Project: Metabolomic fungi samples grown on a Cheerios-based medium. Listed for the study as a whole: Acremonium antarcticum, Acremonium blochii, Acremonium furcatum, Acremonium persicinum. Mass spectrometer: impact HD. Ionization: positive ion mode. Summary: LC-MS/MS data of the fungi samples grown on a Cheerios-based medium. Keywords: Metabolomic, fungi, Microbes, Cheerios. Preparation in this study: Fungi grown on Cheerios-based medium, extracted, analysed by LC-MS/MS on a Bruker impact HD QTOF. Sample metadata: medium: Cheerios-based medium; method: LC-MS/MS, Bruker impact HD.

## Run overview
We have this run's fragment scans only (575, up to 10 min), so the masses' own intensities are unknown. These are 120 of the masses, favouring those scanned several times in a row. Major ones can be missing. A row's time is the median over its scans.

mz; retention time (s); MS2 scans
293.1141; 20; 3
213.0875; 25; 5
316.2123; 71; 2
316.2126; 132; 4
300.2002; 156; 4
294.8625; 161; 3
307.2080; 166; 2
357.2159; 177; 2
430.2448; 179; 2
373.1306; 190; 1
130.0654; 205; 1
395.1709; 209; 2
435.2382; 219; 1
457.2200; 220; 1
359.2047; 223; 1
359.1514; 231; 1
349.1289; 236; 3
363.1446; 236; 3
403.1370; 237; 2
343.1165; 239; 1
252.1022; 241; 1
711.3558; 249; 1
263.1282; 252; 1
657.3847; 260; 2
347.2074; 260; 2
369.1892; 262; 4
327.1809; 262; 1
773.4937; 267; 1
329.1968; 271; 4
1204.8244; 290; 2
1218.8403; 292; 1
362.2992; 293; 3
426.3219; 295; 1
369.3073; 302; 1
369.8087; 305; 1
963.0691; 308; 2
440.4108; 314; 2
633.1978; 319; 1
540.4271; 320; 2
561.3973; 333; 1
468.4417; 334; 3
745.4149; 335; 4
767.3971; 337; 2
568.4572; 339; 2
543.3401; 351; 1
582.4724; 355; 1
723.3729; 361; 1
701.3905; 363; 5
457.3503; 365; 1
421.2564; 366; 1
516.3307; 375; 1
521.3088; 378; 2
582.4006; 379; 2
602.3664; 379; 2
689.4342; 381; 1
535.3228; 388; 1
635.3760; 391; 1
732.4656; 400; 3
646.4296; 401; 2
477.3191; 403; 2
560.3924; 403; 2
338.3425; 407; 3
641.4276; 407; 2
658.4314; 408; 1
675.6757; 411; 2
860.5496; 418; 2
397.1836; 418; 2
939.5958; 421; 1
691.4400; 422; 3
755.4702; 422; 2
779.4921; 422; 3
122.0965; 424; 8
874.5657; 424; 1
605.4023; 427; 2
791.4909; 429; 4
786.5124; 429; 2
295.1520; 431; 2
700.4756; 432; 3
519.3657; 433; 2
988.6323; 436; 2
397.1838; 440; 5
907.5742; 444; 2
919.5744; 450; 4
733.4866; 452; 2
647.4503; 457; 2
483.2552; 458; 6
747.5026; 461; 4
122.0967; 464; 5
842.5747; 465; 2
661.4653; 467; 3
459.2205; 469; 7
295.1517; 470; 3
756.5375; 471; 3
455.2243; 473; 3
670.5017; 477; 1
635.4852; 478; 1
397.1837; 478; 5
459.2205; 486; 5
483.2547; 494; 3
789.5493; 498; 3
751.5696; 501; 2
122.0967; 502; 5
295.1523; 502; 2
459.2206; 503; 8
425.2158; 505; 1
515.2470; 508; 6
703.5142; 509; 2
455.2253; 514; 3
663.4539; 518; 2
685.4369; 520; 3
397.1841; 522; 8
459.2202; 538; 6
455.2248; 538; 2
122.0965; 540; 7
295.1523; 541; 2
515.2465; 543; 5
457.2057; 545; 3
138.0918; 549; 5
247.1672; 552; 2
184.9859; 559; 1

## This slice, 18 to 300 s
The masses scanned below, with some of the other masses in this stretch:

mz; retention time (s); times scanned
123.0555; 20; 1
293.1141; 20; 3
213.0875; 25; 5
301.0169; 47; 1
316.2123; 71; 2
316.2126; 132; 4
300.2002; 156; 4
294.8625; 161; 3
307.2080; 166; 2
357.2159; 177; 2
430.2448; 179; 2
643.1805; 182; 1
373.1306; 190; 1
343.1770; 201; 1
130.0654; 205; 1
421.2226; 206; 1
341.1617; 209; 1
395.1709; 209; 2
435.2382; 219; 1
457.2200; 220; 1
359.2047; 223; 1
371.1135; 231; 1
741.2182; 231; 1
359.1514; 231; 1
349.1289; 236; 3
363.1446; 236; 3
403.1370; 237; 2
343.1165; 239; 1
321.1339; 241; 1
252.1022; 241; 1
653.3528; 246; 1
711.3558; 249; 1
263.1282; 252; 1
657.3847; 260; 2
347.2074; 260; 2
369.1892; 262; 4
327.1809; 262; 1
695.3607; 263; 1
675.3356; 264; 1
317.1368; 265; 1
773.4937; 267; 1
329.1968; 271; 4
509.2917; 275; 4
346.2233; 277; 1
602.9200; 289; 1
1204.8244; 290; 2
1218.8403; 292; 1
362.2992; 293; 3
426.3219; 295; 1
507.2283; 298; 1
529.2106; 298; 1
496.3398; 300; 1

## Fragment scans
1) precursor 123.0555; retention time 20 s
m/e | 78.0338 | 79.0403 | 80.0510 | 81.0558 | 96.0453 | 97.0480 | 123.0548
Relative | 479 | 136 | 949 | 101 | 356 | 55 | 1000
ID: Ion formula probably C6H7N2O+. The call may need more than this one scan.

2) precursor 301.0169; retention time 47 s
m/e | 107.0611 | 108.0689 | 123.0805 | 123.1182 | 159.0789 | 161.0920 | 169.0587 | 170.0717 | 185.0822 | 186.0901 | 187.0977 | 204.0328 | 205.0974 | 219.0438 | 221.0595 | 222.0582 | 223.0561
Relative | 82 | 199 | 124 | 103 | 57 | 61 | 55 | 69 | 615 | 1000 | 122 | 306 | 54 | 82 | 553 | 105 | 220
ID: Mass differences fit SO3 to 221.0595. No formula scored well. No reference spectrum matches.

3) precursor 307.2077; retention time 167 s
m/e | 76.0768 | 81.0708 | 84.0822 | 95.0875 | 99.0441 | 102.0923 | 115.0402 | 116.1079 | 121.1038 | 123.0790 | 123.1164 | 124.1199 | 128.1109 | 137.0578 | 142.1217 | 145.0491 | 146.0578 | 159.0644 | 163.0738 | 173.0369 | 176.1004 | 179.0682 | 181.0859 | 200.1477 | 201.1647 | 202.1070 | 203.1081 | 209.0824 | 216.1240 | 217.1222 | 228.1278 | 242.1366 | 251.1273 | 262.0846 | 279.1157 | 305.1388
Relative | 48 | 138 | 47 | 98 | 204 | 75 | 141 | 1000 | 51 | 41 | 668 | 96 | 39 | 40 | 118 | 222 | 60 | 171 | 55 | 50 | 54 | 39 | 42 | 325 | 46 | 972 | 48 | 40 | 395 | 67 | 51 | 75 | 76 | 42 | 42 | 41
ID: Low-mass fragments fit 116.1079 C6H14NO+, 102.0923 C5H12NO+, 81.0708 C6H9+. No formula scored well. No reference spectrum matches.

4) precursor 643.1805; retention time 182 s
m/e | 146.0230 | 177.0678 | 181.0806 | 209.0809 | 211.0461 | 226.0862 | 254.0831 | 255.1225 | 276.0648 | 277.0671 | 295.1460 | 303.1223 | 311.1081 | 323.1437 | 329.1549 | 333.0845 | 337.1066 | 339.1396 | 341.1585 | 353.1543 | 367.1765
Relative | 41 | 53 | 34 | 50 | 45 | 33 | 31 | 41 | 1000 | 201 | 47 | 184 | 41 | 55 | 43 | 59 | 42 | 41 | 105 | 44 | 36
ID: Ion formula probably C34H28N4NaO8+. This ion alone may not settle the call. Confidence 0.74.
Assigned peaks:
276.0648 = C15H11NNaO3+
311.1081 = C22H15O2+
329.1549 = C23H21O2+
339.1396 = C24H19O2+
353.1543 = C25H21O2+

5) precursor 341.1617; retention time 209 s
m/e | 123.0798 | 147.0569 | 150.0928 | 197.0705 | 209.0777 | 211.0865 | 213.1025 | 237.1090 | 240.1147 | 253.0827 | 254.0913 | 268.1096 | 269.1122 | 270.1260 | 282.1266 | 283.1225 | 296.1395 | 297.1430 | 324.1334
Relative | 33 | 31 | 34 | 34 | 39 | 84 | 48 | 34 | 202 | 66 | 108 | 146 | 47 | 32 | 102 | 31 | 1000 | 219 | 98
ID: Tentatively aurantiomide C, CC(C)C=C1NC(=O)C(CCC(N)=O)n2c1nc1ccccc1c2=O (C18H20N4O3, [M+H]+). Confidence 0.55. Likely class: Diazanaphthalenes.
Assigned peaks:
211.0865 = C13H11N2O+
213.1025 = C13H13N2O+
240.1147 = C14H14N3O+
268.1096 = C15H14N3O2+
296.1395 = C17H18N3O2+
Ranked candidates for C18H20N4O3 [M+H]+:
aurantiomide C, CC(C)C=C1NC(=O)C(CCC(N)=O)n2c1nc1ccccc1c2=O, p=55%
other, p=45%

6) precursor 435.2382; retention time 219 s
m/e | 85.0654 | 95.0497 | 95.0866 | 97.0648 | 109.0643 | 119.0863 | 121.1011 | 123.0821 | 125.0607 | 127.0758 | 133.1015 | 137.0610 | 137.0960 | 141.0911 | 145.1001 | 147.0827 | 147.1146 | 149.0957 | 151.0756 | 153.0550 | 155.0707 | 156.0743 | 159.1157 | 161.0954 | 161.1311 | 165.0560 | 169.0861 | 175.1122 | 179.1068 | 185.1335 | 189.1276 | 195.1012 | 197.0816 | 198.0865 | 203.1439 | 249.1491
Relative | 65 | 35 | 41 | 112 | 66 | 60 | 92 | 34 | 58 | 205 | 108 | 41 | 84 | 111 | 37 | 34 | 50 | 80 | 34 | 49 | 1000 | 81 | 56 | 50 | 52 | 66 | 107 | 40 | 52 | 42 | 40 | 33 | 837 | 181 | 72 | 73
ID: Neutral formula C24H34O7 ([M+H]+); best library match Verrucosidinol, SMILES COc1c(C)c(C(C)(O)C(O)C(C)=CC(C)=CC2(C)OC(C)C3(C)OC23)oc(=O)c1C. The isomer Penicyrone B (COc1c(C)c(C(C)(O)C=C(C)C(O)C(C)=CC2(C)OC(C)C3(C)OC23)oc(=O)c1C) fits about as well. (Lipids and lipid-like molecules / Fatty Acyls).
Assigned peaks:
85.0654 = C5H9O+
95.0866 = C7H11+
97.0648 = C6H9O+
109.0643 = C7H9O+
119.0863 = C9H11+
121.1011 = C9H13+
125.0607 = C7H9O2+
127.0758 = C7H11O2+
133.1015 = C10H13+
137.0960 = C9H13O+
141.0911 = C8H13O2+
149.0957 = C10H13O+
153.0550 = C8H9O3+
155.0707 = C8H11O3+
165.0560 = C9H9O3+
169.0861 = C9H13O3+
175.1122 = C12H15O+
179.1068 = C11H15O2+
185.1335 = C14H17+
189.1276 = C13H17O+
203.1439 = C14H19O+
249.1491 = C15H21O3+

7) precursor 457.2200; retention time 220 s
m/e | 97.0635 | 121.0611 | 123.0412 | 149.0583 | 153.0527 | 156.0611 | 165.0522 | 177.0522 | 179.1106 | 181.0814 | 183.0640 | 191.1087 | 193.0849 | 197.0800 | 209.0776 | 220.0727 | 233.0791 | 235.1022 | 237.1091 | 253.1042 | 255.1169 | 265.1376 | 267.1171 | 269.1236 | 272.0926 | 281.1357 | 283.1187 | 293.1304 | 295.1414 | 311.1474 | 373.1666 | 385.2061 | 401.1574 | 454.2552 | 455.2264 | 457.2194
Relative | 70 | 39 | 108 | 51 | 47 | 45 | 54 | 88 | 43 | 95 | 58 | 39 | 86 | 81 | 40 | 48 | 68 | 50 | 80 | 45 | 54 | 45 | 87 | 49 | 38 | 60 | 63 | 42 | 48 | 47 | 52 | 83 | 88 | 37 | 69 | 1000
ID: Comes out with scan 6, and together they fit one molecule, C24H34O7, as [M+H]+ there and [M+Na]+ here. The ion is then C24H34NaO7+.
Assigned peaks:
97.0635 = C4H10NaO+
149.0583 = C7H10NaO2+
153.0527 = C6H10NaO3+
165.0522 = C7H10NaO3+
177.0522 = C8H10NaO3+
183.0640 = C7H12NaO4+
193.0849 = C9H14NaO3+
220.0727 = C12H12O4+•
233.0791 = C11H14NaO4+
253.1042 = C11H18NaO5+
281.1357 = C13H22NaO5+
283.1187 = C14H19O6+
311.1474 = C14H24NaO6+
373.1666 = C21H25O6+
401.1574 = C20H26NaO7+
457.2194 = C24H34NaO7+ precursor

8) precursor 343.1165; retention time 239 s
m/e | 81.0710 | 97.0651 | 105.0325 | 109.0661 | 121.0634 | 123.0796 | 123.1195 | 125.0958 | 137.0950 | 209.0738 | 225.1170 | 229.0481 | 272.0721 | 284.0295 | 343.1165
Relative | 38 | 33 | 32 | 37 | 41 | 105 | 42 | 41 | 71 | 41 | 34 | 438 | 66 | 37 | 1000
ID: Tentatively mycophenolic acid, COc1c(C)c2c(c(O)c1CC=C(C)CCC(=O)O)C(=O)OC2 or a related isomer (C17H20O6, [M+Na]+). Confidence 0.57. Likely class: Isocoumarans.
Assigned peaks:
81.0710 = C6H9+
97.0651 = C6H9O+
109.0661 = C7H9O+
121.0634 = C6H10NaO+
125.0958 = C8H13O+
137.0950 = C7H14NaO+
229.0481 = C11H10NaO4+
343.1165 = C17H20NaO6+ precursor
Ranked candidates for C17H20O6 [M+Na]+:
mycophenolic acid, COc1c(C)c2c(c(O)c1CC=C(C)CCC(=O)O)C(=O)OC2, p=33%
CC(=CCc1c(O)c2c(c(C)c1CO)COC2=O)CCC(=O)O, p=7%
COc1c(C)c2c(c(O)c1CCC(C)=CCC(=O)O)C(=O)OC2, p=6%
COc1c(C)c2c(c(O)c1CC=C(C)CCC(=O)O)CC(=O)O2, p=5%
COc1c(C)c2c(c(O)c1CC=C(C)CCC(=O)O)C(=O)CO2, p=4%
other, p=45%

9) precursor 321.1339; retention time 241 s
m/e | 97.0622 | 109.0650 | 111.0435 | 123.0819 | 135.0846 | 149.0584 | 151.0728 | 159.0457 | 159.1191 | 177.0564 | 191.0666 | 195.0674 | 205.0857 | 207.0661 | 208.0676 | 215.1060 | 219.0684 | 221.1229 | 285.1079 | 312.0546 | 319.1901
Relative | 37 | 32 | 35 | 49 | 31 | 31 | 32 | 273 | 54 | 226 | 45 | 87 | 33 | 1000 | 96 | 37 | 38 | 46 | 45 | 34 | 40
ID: Elutes with scan 8, and together they fit one molecule, C17H20O6, as [M+Na]+ there and [M+H]+ here. So this ion is probably C17H21O6+.
Assigned peaks:
207.0661 = C11H11O4+

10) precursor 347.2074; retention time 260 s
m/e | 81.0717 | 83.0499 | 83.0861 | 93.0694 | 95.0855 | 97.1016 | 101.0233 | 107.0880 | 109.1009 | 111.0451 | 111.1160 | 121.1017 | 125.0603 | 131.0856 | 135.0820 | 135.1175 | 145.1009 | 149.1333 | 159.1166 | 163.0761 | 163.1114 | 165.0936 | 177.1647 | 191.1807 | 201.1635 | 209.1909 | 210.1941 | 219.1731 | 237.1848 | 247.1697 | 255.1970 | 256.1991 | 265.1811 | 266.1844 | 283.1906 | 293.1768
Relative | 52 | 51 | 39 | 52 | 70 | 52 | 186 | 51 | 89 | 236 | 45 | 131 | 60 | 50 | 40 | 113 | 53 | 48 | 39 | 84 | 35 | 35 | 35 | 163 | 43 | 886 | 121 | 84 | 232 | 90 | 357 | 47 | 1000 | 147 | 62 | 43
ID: Tentatively 3-Hydroxytetradecane-1,3,4-tricarboxylate, CCCCCCCCCCC(C(=O)O)C(O)(CCC(=O)O)C(=O)O or a related isomer (C17H30O7, [M+H]+). Confidence 0.58. Likely class: Carboxylic acids and derivatives.
Assigned peaks:
83.0499 = C5H7O+
93.0694 = C7H9+
95.0855 = C7H11+
97.1016 = C7H13+
101.0233 = C4H5O3+
109.1009 = C8H13+
111.0451 = C6H7O2+
121.1017 = C9H13+
125.0603 = C7H9O2+
131.0856 = C10H11+
135.1175 = C10H15+
145.1009 = C11H13+
149.1333 = C11H17+
163.0761 = C10H11O2+
191.1807 = C14H23+
201.1635 = C15H21+
209.1909 = C14H25O+
237.1848 = C15H25O2+
247.1697 = C16H23O2+
255.1970 = C15H27O3+
265.1811 = C16H25O3+
283.1906 = C16H27O4+
293.1768 = C17H25O4+

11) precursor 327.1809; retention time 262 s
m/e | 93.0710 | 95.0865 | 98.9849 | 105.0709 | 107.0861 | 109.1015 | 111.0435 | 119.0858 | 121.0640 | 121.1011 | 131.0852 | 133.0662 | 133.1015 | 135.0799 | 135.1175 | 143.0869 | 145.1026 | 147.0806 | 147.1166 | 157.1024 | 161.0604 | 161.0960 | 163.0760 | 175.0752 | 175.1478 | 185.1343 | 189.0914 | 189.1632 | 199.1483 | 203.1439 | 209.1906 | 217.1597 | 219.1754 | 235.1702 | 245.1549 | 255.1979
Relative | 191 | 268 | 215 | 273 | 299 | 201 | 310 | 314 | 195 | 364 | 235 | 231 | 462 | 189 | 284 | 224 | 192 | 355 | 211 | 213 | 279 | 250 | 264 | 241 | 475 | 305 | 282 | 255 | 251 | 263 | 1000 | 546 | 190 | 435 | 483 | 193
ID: Likely formula C17H26O6 ([M+H]+, ion C17H27O6+). Confidence 0.82.
Assigned peaks:
93.0710 = C7H9+
95.0865 = C7H11+
105.0709 = C8H9+
107.0861 = C8H11+
109.1015 = C8H13+
111.0435 = C6H7O2+
119.0858 = C9H11+
121.1011 = C9H13+
131.0852 = C10H11+
133.1015 = C10H13+
135.0799 = C9H11O+
135.1175 = C10H15+
143.0869 = C11H11+
145.1026 = C11H13+
147.0806 = C10H11O+
147.1166 = C11H15+
157.1024 = C12H13+
161.0604 = C10H9O2+
161.0960 = C11H13O+
163.0760 = C10H11O2+
175.0752 = C11H11O2+
175.1478 = C13H19+
199.1483 = C15H19+
203.1439 = C14H19O+
209.1906 = C14H25O+
217.1597 = C15H21O+
219.1754 = C15H23O+
235.1702 = C15H23O2+
245.1549 = C16H21O2+
Ranked candidates for C17H26O6 [M+H]+:
2-(1-carboxyundec-10-enyl)-5-oxooxolane-2-carboxylic acid, C=CCCCCCCCCC(C(=O)O)C1(C(=O)O)CCC(=O)O1, p=29%
CCCCCCC1C=CC(C(C)C(=O)O)C(C(=O)O)C1C(=O)O, p=4%
CCCCCCC1C=CC(CCC(=O)O)C(C(=O)O)C1C(=O)O, p=3%
other, p=64%

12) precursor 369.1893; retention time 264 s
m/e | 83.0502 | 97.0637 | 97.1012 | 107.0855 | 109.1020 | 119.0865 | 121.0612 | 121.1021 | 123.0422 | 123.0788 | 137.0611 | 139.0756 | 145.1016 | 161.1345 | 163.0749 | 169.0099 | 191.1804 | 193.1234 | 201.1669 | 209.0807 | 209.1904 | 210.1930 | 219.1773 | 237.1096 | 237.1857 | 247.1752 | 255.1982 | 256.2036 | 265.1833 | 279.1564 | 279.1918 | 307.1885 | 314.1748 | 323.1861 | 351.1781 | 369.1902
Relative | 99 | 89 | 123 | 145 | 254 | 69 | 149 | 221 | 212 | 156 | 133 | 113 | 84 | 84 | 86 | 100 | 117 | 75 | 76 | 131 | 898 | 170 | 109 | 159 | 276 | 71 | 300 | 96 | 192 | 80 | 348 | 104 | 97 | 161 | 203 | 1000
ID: Comes out with scan 10, and the two masses fit one molecule, C17H30O7, as [M+H]+ there and [M+Na]+ here. Tentatively 3-Hydroxytetradecane-1,3,4-tricarboxylate, CCCCCCCCCCC(C(=O)O)C(O)(CCC(=O)O)C(=O)O or a related isomer (C17H30O7, [M+Na]+). Confidence 0.57.
Assigned peaks:
83.0502 = C5H7O+
97.0637 = C4H10NaO+
97.1012 = C7H13+
107.0855 = C8H11+
109.1020 = C8H13+
119.0865 = C9H11+
121.1021 = C9H13+
123.0788 = C6H12NaO+
139.0756 = C8H11O2+
145.1016 = C11H13+
163.0749 = C10H11O2+
191.1804 = C14H23+
193.1234 = C12H17O2+
209.1904 = C14H25O+
237.1857 = C15H25O2+
279.1564 = C14H24NaO4+
307.1885 = C16H28NaO4+
314.1748 = C16H26O6+•
351.1781 = C17H28NaO6+
369.1902 = C17H30NaO7+ precursor
Ranked candidates for C17H30O7 [M+Na]+:
3-Hydroxytetradecane-1,3,4-tricarboxylate, CCCCCCCCCCC(C(=O)O)C(O)(CCC(=O)O)C(=O)O, p=36%
2-hydroxytetradecane-1,2,3-tricarboxylic acid, CCCCCCCCCCCC(C(=O)O)C(O)(CC(=O)O)C(=O)O, p=12%
other, p=52%

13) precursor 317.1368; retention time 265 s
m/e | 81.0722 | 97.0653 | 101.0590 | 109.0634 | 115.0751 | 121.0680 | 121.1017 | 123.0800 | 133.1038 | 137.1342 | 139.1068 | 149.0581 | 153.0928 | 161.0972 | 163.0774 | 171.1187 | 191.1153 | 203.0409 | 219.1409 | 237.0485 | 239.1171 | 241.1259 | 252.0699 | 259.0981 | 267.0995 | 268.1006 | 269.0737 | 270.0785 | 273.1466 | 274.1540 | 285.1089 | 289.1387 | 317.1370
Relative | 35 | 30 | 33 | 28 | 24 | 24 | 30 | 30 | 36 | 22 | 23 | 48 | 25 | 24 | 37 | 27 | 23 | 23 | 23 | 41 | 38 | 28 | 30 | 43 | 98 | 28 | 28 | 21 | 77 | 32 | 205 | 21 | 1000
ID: Likely formula C16H22O5 ([M+Na]+, ion C16H22NaO5+).

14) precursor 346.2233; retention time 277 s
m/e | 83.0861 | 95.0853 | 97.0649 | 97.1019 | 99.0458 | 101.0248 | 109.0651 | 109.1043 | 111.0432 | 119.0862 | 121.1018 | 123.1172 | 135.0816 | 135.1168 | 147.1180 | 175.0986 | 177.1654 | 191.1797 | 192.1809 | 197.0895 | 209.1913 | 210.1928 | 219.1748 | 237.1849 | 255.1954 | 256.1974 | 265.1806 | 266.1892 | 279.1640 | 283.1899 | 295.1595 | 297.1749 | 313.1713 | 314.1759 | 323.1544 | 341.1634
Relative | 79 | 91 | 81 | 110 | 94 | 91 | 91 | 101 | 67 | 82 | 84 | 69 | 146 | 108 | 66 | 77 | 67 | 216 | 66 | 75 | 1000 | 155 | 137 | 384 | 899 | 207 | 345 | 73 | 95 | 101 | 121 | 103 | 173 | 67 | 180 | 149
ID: [M+NH4]+ of C17H28O6; probably CCCCCCCCCCC(C(=O)O)C1(C(=O)O)CCC(=O)O1 or a near isomer. Confidence 0.71.
Assigned peaks:
83.0861 = C6H11+
95.0853 = C7H11+
97.0649 = C6H9O+
97.1019 = C7H13+
109.0651 = C7H9O+
119.0862 = C9H11+
121.1018 = C9H13+
123.1172 = C9H15+
135.0816 = C9H11O+
135.1168 = C10H15+
147.1180 = C11H15+
191.1797 = C14H23+
209.1913 = C14H25O+
219.1748 = C15H23O+
237.1849 = C15H25O2+
255.1954 = C15H27O3+
265.1806 = C16H25O3+
283.1899 = C16H27O4+
Ranked candidates for C17H28O6 [M+NH4]+:
CCCCCCCCCCC(C(=O)O)C1(C(=O)O)CCC(=O)O1, p=43%
other, p=57%

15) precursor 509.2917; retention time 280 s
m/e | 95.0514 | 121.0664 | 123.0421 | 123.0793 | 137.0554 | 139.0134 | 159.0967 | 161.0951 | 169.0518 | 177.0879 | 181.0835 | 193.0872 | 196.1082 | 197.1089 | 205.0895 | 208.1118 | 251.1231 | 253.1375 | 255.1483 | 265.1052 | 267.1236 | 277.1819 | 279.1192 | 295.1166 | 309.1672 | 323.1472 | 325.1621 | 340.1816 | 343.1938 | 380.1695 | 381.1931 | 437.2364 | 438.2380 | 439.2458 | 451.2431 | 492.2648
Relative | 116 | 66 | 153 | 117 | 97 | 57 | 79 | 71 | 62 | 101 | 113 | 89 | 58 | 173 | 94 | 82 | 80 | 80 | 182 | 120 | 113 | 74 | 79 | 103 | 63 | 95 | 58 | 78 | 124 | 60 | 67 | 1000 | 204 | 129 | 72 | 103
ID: Mass differences fit NH3 to 492.2648. No formula scored well. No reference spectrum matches.

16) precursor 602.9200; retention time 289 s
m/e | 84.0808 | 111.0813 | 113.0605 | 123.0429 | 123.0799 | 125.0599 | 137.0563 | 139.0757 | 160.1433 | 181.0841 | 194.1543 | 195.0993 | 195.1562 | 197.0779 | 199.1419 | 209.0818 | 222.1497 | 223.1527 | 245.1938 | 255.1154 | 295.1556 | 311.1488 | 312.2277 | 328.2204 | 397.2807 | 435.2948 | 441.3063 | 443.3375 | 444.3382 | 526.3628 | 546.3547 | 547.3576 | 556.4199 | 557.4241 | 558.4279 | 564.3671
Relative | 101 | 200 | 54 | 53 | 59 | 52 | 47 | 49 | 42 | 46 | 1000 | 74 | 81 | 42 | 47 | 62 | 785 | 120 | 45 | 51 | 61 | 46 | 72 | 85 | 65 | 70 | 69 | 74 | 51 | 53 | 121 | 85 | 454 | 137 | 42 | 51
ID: Low-mass fragments fit 113.0605 C6H9O2+, 111.0813 C7H11O+, 84.0808 C5H10N+. No formula scored well. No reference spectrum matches.

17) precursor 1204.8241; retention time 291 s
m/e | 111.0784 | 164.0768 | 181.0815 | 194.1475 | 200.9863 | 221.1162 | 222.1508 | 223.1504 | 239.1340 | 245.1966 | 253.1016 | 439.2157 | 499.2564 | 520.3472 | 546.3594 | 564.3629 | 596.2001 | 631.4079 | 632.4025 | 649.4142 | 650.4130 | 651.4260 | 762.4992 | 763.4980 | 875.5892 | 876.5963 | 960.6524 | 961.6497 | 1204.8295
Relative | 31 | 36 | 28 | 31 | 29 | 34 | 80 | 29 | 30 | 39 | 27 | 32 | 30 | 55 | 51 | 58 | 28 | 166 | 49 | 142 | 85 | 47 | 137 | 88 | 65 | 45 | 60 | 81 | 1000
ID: Composition C61H110N11O13+; not identified further. Confidence 0.92. Likely class: Peptidomimetics.
Assigned peaks:
875.5892 = C46H79N6O10+
1204.8295 = C61H110N11O13+ precursor

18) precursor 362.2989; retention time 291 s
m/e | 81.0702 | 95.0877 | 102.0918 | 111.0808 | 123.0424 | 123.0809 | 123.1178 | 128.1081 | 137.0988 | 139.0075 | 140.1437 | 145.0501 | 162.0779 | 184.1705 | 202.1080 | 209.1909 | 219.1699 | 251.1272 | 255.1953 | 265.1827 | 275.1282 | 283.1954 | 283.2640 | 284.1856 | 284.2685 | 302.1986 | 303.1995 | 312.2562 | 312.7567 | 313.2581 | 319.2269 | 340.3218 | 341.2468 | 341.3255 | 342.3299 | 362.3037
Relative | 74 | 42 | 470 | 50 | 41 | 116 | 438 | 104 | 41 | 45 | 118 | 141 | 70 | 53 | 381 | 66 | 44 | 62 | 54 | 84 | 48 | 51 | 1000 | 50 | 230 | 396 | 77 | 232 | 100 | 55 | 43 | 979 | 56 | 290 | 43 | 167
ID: Low-mass fragments fit 162.0779 C7H8N5+, 140.1437 C9H18N+, 128.1081 C7H14NO+, 123.1178 C9H15+, 123.0809 C8H11O+, 111.0808 C7H11O+, 102.0918 C5H12NO+, 81.0702 C6H9+. No formula scored well. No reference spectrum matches.

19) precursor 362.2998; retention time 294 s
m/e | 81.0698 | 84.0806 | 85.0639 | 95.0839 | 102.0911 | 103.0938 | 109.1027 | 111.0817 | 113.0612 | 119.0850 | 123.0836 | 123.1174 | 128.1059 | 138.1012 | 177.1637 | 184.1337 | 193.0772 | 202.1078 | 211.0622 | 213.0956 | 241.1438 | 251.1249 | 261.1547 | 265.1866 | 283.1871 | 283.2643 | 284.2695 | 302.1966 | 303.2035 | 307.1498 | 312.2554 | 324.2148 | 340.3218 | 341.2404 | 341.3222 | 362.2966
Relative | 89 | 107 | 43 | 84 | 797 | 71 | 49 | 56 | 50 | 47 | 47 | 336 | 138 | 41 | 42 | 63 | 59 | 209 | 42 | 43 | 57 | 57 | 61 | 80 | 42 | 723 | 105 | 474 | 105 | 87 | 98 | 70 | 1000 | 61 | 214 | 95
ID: Low-mass fragments fit 123.1174 C9H15+, 84.0806 C5H10N+, 81.0698 C6H9+. No formula scored well. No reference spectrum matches.

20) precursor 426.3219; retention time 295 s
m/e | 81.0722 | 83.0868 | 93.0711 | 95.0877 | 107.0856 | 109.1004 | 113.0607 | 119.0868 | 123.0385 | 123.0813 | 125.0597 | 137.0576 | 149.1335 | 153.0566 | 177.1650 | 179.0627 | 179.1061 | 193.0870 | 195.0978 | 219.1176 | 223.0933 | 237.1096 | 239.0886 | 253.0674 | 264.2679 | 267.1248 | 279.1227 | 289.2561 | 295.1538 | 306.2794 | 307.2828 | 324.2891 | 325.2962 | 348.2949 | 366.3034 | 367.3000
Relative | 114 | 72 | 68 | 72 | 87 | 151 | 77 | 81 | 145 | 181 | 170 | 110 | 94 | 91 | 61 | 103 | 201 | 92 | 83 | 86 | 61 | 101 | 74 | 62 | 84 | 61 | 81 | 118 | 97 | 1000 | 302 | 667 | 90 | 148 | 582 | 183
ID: Composition C24H44NO5+; not identified further.

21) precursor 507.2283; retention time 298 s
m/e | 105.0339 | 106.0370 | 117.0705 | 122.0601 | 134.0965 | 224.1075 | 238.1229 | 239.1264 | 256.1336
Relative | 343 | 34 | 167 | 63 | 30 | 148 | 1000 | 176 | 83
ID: C32H30N2O4, seen as [M+H]+. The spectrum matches Asperphenamate, O=C(NC(COC(=O)C(Cc1ccccc1)NC(=O)c1ccccc1)Cc1ccccc1)c1ccccc1 (MSI level 2).
Assigned peaks:
105.0339 = C7H5O+ benzoyl
117.0705 = C9H9+
122.0601 = C7H8NO+
134.0965 = C9H12N+
224.1075 = C15H14NO+
238.1229 = C16H16NO+
256.1336 = C16H18NO2+

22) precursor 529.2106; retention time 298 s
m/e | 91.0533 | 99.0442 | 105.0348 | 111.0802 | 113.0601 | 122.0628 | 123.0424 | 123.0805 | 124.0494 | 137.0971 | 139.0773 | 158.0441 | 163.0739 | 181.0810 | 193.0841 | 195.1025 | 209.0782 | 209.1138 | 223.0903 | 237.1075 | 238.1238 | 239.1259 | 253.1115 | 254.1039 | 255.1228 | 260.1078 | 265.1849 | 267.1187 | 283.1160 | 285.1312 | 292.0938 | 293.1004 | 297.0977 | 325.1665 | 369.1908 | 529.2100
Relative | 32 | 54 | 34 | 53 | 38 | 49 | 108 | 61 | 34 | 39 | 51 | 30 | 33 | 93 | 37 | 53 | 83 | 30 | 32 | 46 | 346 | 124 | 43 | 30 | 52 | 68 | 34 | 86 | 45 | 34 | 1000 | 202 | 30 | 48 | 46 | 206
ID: Appears at about the same time as scan 21, and the two masses fit one molecule, C32H30N2O4, as [M+H]+ there and [M+Na]+ here. So this ion is probably C32H30N2NaO4+.

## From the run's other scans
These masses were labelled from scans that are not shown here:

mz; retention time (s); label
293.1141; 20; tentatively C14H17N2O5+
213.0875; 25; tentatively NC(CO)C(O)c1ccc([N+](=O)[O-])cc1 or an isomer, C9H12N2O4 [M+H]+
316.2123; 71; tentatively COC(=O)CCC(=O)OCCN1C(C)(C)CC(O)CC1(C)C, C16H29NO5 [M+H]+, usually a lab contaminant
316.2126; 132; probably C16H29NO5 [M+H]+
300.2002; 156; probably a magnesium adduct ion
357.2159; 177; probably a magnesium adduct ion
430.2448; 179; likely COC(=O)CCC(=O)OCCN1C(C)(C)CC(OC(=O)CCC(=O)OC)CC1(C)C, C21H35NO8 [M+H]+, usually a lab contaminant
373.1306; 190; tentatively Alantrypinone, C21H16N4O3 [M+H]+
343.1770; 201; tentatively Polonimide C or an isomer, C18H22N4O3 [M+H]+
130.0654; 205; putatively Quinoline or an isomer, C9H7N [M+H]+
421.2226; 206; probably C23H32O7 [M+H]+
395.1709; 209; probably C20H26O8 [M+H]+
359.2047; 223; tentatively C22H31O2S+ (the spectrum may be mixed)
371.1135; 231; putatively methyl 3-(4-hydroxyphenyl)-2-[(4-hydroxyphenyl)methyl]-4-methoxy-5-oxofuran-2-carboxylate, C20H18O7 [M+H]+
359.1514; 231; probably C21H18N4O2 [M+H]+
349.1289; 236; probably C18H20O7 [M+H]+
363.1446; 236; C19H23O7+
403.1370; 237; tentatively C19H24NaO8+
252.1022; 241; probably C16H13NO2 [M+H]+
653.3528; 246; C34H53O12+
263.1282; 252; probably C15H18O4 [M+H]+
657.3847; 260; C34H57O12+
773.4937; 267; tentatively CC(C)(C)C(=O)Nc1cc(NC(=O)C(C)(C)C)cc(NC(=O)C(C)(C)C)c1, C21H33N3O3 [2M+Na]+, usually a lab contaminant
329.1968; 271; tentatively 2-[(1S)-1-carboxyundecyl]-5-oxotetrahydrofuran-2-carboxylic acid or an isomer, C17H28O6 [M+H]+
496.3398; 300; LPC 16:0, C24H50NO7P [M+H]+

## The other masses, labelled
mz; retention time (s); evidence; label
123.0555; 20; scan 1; tentatively C6H7N2O+
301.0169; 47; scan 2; unlabelled
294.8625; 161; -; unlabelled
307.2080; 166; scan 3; unlabelled
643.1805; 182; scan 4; tentatively C34H28N4NaO8+
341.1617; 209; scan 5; tentatively aurantiomide C, C18H20N4O3 [M+H]+
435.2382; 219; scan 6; putatively Verrucosidinol or an isomer, C24H34O7 [M+H]+
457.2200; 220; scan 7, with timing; probably [M+Na]+ of the molecule that gives 435.2382 (putatively Verrucosidinol or an isomer)
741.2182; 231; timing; probably [2M+H]+ of the molecule that gives 371.1135 (C20H18O7)
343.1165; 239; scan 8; tentatively mycophenolic acid or an isomer, C17H20O6 [M+Na]+
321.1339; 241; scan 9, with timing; probably [M+H]+ of the molecule that gives 343.1165 (tentatively mycophenolic acid or an isomer)
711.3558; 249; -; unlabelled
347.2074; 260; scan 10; tentatively 3-Hydroxytetradecane-1,3,4-tricarboxylate or an isomer, C17H30O7 [M+H]+
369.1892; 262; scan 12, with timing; probably [M+Na]+ of the molecule that gives 347.2074 (tentatively 3-Hydroxytetradecane-1,3,4-tricarboxylate or an isomer)
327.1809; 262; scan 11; probably C17H26O6 [M+H]+
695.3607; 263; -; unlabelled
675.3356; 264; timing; probably [2M+Na]+ of the molecule that gives 327.1809 (C17H26O6)
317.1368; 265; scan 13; probably C16H22O5 [M+Na]+
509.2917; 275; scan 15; unlabelled
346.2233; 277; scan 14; likely CCCCCCCCCCC(C(=O)O)C1(C(=O)O)CCC(=O)O1 or an isomer, C17H28O6 [M+NH4]+
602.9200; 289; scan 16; unlabelled
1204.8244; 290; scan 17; C61H110N11O13+
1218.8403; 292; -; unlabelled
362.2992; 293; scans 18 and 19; unlabelled
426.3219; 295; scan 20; probably C24H44NO5+
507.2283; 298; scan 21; putatively Asperphenamate, C32H30N2O4 [M+H]+
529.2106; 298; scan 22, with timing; probably [M+Na]+ of the molecule that gives 507.2283 (putatively Asperphenamate)

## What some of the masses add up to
- At 219 s, 2 masses probably come from one molecule, putatively Verrucosidinol or an isomer (C24H34O7): 435.2382 [M+H]+ and 457.2200 [M+Na]+.
- At 231 s, 2 masses probably come from one molecule, putatively methyl 3-(4-hydroxyphenyl)-2-[(4-hydroxyphenyl)methyl]-4-methoxy-5-oxofuran-2-carboxylate (C20H18O7): 371.1135 [M+H]+ and 741.2182 [2M+H]+.
- At 239 s, 2 masses probably come from one molecule, tentatively mycophenolic acid or an isomer (C17H20O6): 343.1165 [M+Na]+ and 321.1339 [M+H]+.
- At 260 s, 2 masses probably come from one molecule, tentatively 3-Hydroxytetradecane-1,3,4-tricarboxylate or an isomer (C17H30O7): 347.2074 [M+H]+ and 369.1892 [M+Na]+.
- At 262 s, 2 masses probably come from one molecule, C17H26O6: 327.1809 [M+H]+ and 675.3356 [2M+Na]+.
- At 298 s, 2 masses probably come from one molecule, putatively Asperphenamate (C32H30N2O4): 507.2283 [M+H]+ and 529.2106 [M+Na]+.